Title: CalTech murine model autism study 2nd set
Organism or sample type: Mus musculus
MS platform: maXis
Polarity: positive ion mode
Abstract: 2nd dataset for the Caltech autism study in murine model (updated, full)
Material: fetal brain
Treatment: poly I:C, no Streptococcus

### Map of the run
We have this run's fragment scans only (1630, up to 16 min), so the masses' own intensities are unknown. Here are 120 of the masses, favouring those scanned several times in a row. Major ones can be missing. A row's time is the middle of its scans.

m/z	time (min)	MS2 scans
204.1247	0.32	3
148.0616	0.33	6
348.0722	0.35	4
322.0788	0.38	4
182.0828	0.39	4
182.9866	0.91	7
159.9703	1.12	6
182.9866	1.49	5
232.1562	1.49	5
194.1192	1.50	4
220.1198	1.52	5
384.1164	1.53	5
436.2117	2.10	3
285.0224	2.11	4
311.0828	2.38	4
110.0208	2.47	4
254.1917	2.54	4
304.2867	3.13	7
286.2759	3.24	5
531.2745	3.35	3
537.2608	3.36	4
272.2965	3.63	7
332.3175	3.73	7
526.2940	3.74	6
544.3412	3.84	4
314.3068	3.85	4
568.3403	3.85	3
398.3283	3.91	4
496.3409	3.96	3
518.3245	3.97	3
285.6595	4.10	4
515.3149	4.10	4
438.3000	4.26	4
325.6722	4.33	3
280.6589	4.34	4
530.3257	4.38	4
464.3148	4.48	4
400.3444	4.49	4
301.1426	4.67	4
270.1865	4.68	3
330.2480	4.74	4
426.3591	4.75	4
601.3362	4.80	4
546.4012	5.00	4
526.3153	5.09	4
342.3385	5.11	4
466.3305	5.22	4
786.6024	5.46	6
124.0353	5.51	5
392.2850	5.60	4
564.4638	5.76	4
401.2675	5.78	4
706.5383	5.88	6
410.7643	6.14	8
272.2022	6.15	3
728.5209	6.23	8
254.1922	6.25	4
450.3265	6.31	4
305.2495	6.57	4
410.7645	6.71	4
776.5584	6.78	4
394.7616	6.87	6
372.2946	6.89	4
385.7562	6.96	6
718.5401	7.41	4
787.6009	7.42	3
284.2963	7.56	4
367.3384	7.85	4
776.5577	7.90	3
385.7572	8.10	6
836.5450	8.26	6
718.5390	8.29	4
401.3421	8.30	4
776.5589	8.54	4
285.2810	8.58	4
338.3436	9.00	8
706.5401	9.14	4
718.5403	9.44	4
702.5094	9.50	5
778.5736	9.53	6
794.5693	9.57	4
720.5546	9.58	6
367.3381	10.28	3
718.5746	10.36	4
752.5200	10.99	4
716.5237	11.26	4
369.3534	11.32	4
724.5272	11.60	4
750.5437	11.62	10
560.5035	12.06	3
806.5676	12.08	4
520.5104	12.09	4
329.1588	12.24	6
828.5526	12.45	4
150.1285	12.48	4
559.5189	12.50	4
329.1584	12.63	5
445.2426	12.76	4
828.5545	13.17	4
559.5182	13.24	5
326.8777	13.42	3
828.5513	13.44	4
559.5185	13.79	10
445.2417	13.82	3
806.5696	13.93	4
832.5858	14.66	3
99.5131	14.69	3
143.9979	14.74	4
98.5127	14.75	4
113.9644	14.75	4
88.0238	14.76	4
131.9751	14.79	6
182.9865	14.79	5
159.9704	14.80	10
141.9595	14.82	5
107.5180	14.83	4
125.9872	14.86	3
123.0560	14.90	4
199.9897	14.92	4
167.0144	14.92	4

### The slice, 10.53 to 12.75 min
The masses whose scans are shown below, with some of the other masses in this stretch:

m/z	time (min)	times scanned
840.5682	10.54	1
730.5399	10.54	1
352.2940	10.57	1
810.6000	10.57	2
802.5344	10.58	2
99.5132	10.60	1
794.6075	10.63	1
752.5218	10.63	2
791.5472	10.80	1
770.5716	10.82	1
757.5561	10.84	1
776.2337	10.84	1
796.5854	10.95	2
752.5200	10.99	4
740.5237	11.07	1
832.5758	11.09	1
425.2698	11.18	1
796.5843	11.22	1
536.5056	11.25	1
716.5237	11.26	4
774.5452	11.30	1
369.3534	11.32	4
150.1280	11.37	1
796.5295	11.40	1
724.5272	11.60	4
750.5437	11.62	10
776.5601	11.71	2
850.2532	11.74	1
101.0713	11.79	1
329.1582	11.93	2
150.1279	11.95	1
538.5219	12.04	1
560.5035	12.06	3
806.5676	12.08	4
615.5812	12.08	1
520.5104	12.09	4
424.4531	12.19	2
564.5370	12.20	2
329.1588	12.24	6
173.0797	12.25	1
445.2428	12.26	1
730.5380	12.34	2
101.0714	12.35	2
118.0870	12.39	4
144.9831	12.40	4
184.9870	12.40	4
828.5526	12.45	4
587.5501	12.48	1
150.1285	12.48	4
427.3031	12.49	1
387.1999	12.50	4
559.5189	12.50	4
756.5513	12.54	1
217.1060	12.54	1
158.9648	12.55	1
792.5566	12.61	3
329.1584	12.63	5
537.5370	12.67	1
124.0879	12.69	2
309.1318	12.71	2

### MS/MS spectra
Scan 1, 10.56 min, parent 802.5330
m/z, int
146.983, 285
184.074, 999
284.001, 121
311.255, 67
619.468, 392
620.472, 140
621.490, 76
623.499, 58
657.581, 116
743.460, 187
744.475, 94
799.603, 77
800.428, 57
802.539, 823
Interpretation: Ion formula probably C44H78NNaO8P+. Confidence 0.88. Class: Glycerophospholipids. A better scan would help confirm this.
Assigned peaks: m/z 802.539 C44H78NNaO8P+ precursor; m/z 743.460 C41H69NaO8P+ loss of C3H9N; m/z 311.255 C17H36NaO3+; m/z 146.983 C2H5NaO4P+

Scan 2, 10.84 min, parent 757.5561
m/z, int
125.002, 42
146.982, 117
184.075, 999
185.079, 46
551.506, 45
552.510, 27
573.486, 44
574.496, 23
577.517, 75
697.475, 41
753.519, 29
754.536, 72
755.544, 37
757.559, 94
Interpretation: A weak lead: PC 34:3, C42H78NO8P, [M+H]+. What was isolated is the M+1 isotope of that ion. Confidence 0.54.

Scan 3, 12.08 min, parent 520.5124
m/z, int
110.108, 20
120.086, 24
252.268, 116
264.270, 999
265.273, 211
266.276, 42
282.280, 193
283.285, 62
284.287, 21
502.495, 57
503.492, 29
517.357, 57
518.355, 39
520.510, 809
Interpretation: Level 4: C34H66NO2+.
Assigned peaks: m/z 520.510 C34H66NO2+ precursor; m/z 282.280 C18H36NO+; m/z 264.270 C18H34N+; m/z 252.268 C17H34N+

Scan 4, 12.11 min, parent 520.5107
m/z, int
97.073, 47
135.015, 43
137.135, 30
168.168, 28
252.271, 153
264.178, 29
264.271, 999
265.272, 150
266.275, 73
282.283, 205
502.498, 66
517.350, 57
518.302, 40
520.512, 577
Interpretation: Level 3: Cer 18:1;O2/16:0 | C34H67NO3 | [M+H-H2O]+.
Assigned peaks: m/z 520.512 C34H66NO2+ precursor; m/z 502.498 C34H64NO+ loss of H2O; m/z 264.271 C18H34N+; m/z 252.271 C17H34N+

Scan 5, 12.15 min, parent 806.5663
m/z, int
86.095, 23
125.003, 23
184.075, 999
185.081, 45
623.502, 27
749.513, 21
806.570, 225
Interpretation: Level 3: PC 38:6 | C46H80NO8P | [M+H]+.

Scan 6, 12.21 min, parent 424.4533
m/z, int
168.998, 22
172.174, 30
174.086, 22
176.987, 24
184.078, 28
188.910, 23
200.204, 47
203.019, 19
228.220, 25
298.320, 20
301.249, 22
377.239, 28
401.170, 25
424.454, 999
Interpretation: Ion formula probably C28H58NO+. A better scan would help confirm this.

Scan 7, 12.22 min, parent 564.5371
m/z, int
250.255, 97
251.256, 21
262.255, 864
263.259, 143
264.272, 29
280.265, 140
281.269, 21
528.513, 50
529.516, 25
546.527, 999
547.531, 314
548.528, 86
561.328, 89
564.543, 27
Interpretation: Ion C36H70NO3+, likely [M+H]+ of C36H69NO3; structure open. Confidence 1.00. Class: Sphingolipids.
Assigned peaks: m/z 564.543 C36H70NO3+ precursor; m/z 546.527 C36H68NO2+ loss of H2O; m/z 528.513 C36H66NO+ loss of 2 H2O; m/z 280.265 C18H34NO+; m/z 262.255 C18H32N+; m/z 250.255 C17H32N+

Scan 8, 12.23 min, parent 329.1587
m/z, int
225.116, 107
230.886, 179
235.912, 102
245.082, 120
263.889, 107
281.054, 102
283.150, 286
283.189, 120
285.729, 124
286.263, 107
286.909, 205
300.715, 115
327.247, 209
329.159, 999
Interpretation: Ion formula probably C16H25O7+. The call may need more than this one scan.

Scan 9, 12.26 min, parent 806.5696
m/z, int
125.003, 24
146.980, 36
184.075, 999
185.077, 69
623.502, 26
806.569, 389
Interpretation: Ion C46H81NO8P+, likely [M+H]+ of C46H80NO8P; structure open. Confidence 0.92. Class: Glycerophospholipids.
Assigned peaks: m/z 806.569 C46H81NO8P+ precursor; m/z 184.075 C5H15NO4P+

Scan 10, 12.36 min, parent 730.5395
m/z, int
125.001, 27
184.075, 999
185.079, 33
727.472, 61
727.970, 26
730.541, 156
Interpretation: Lipid: PC 32:2 (C40H76NO8P, [M+H]+).

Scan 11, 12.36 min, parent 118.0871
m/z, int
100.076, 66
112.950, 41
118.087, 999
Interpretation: The ion is C5H12NO2+. Confidence 0.92.
Assigned peaks: m/z 118.087 C5H12NO2+ precursor; m/z 100.076 C5H10NO+ loss of H2O

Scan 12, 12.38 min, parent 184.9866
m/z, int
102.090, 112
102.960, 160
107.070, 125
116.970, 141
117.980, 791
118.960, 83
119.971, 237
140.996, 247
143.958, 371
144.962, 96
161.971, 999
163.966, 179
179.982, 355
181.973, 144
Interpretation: Likely inorganic or metal-containing ion. Confidence 0.80.

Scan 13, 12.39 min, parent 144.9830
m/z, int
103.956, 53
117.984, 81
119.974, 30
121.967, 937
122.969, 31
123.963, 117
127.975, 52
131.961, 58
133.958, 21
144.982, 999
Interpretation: Likely inorganic or metal-containing ion. Confidence 0.80.

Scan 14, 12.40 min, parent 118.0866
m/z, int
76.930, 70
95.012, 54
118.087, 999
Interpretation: The ion is C5H12NO2+. A better scan would help confirm this.

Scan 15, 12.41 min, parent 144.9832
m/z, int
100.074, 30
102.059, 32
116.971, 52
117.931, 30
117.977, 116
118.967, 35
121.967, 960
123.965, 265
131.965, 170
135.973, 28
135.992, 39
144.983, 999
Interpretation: Likely inorganic or metal-containing ion. Confidence 0.80.

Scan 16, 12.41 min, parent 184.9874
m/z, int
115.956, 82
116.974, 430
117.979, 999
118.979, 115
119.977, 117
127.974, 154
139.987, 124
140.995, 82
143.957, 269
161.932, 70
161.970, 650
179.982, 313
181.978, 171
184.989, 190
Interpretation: Likely inorganic or metal-containing ion. Confidence 0.80.

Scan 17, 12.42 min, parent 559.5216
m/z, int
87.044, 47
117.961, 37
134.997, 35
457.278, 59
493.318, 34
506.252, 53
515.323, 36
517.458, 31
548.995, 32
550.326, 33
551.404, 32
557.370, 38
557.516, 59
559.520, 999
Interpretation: Ion formula probably C34H68N2NaO2+. Another ion of the same compound would help confirm this.

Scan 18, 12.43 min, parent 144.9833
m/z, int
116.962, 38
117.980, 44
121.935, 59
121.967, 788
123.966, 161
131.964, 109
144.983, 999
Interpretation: Likely inorganic or metal-containing ion. A better scan would help confirm this. Confidence 0.71.

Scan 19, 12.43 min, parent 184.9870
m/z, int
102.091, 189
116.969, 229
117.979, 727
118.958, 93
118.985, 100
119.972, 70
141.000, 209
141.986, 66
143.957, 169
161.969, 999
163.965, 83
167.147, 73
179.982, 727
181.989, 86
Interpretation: Likely inorganic or metal-containing ion. Confidence 0.80.

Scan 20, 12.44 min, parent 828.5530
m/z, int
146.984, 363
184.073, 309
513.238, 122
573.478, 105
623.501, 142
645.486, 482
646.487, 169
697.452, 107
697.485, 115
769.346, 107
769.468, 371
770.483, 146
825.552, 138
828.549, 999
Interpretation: Probably PC 38:6, C46H80NO8P, as [M+Na]+. Confidence 0.74.
Assigned peaks: m/z 828.549 C46H80NNaO8P+ precursor; m/z 770.483 C43H72NaO8P+•; m/z 513.238 C27H39NaO6P+; m/z 146.984 C4H4O4P+

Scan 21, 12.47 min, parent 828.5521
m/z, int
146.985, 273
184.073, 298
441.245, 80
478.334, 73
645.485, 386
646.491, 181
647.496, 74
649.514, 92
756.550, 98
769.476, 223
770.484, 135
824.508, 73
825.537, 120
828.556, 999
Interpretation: Probably PC 38:6, C46H80NO8P, as [M+Na]+. Confidence 0.74.
Assigned peaks: m/z 828.556 C46H80NNaO8P+ precursor; m/z 770.484 C43H72NaO8P+•; m/z 769.476 C43H71NaO8P+ loss of C3H9N; m/z 146.985 C4H4O4P+

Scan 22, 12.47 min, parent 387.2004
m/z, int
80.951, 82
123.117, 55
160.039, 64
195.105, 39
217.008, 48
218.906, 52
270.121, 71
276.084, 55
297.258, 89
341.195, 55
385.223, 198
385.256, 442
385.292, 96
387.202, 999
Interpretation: Losses from the precursor: CH2O2 to 341.195. By mass alone: 123.117 C9H15+.

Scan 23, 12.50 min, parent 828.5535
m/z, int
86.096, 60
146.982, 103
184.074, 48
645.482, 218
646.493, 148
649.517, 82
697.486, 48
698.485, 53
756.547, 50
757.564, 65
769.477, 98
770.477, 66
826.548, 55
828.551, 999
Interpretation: Ion C46H80NNaO8P+, likely [M+Na]+ of C46H80NO8P; structure open. Confidence 0.74. Class: Glycerophospholipids.
Assigned peaks: m/z 770.477 C42H70NNaO8P+ loss of C4H10; m/z 769.477 C43H71NaO8P+ loss of C3H9N; m/z 146.982 C2H5NaO4P+; m/z 86.096 C5H12N+

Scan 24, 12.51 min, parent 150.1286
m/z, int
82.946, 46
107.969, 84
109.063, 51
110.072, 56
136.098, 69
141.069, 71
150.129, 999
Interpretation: Ion formula probably C10H16N+. A better scan would help confirm this.

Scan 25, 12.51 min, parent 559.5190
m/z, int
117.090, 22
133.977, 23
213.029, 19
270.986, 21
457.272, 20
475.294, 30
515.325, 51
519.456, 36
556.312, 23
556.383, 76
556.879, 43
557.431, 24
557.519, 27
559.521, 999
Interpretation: The ion is C34H68N2NaO2+. Another ion of the same compound would help confirm this.

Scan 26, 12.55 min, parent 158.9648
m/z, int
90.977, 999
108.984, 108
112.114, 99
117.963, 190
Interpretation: Likely salt cluster ion. Confidence 0.80.

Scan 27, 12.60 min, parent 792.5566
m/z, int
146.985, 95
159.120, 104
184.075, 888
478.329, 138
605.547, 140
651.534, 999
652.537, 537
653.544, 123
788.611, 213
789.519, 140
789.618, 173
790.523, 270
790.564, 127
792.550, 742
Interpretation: Losses from the precursor: C2H8NO4P to 651.534.

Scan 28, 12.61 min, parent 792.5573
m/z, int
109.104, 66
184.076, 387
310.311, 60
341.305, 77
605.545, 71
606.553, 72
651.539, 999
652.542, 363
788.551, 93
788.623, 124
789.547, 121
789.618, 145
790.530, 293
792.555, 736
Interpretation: The ion is C45H79NO8P+. Confidence 0.99. Class: Glycerophospholipids.
Assigned peaks: m/z 792.555 C45H79NO8P+ precursor; m/z 651.539 C43H71O4+; m/z 341.305 C21H41O3+; m/z 310.311 C20H40NO+; m/z 184.076 C12H10NO+

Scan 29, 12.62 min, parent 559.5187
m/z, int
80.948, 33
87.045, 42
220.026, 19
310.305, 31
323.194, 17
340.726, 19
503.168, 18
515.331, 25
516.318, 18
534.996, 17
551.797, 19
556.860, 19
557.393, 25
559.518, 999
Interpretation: Ion formula probably C34H68N2NaO2+. Another ion of the same compound would help confirm this.

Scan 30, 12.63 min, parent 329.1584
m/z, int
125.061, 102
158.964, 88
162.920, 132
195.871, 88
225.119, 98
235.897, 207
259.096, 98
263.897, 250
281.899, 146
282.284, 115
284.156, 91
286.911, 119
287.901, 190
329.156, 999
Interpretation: By mass alone: 125.061 C7H9O2+.

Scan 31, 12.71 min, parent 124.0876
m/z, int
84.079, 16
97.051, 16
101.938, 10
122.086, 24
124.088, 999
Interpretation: Ion formula probably C6H10N3+. A better scan would help confirm this.

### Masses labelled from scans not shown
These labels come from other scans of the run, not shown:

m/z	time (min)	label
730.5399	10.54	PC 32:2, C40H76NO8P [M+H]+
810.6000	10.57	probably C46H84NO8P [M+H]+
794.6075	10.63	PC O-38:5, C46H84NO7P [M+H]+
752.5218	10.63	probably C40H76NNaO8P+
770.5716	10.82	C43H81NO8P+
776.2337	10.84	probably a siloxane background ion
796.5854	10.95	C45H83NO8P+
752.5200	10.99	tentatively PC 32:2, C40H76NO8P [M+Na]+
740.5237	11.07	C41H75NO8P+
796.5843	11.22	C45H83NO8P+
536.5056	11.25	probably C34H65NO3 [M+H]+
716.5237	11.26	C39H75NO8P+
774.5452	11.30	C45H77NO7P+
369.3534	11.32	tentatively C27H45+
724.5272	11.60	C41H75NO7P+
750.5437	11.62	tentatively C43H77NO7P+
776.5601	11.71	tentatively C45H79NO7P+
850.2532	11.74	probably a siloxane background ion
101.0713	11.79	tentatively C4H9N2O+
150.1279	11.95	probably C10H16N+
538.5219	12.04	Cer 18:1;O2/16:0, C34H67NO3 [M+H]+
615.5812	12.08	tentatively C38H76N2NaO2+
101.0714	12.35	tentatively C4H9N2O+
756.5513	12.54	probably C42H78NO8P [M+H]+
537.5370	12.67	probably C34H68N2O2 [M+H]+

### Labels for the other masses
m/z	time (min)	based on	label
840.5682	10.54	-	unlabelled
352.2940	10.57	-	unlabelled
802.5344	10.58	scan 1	tentatively C44H78NNaO8P+
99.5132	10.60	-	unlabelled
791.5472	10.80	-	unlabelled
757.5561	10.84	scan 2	perhaps an isotope peak of C42H79NO8P+
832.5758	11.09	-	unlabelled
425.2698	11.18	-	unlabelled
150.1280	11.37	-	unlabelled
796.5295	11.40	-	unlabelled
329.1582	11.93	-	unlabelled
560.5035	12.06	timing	probably [M+Na]+ of the molecule that gives 538.5219 (Cer 18:1;O2/16:0)
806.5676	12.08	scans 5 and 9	PC 38:6, C46H80NO8P [M+H]+
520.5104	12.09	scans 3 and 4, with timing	probably [M+H-H2O]+ of the molecule that gives 538.5219 (Cer 18:1;O2/16:0)
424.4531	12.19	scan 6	tentatively C28H58NO+
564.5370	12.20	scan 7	probably C36H69NO3 [M+H]+
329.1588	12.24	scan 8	tentatively C16H25O7+
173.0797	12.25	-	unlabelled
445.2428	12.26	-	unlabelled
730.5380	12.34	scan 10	PC 32:2, C40H76NO8P [M+H]+
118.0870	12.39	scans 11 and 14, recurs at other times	C5H12NO2+ (perhaps background, or a peak's tail)
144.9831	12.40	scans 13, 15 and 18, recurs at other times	probably an inorganic or metal-containing ion (perhaps background, or a peak's tail)
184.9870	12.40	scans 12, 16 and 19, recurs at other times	probably an inorganic or metal-containing ion (perhaps background, or a peak's tail)
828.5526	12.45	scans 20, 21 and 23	likely PC 38:6, C46H80NO8P [M+Na]+
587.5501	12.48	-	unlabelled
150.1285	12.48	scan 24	tentatively C10H16N+
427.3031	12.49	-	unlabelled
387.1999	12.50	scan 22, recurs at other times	unlabelled (perhaps background, or a peak's tail)
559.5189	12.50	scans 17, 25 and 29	tentatively C34H68N2NaO2+
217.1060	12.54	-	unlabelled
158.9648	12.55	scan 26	probably a salt cluster ion
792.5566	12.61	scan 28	C45H79NO8P+
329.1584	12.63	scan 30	unlabelled
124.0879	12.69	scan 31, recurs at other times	tentatively C6H10N3+ (perhaps background, or a peak's tail)
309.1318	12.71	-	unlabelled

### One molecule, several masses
- At 12.04 min, 3 masses probably come from one molecule, Cer 18:1;O2/16:0 (C34H67NO3): 538.5219 [M+H]+, 560.5035 [M+Na]+ and 520.5104 [M+H-H2O]+.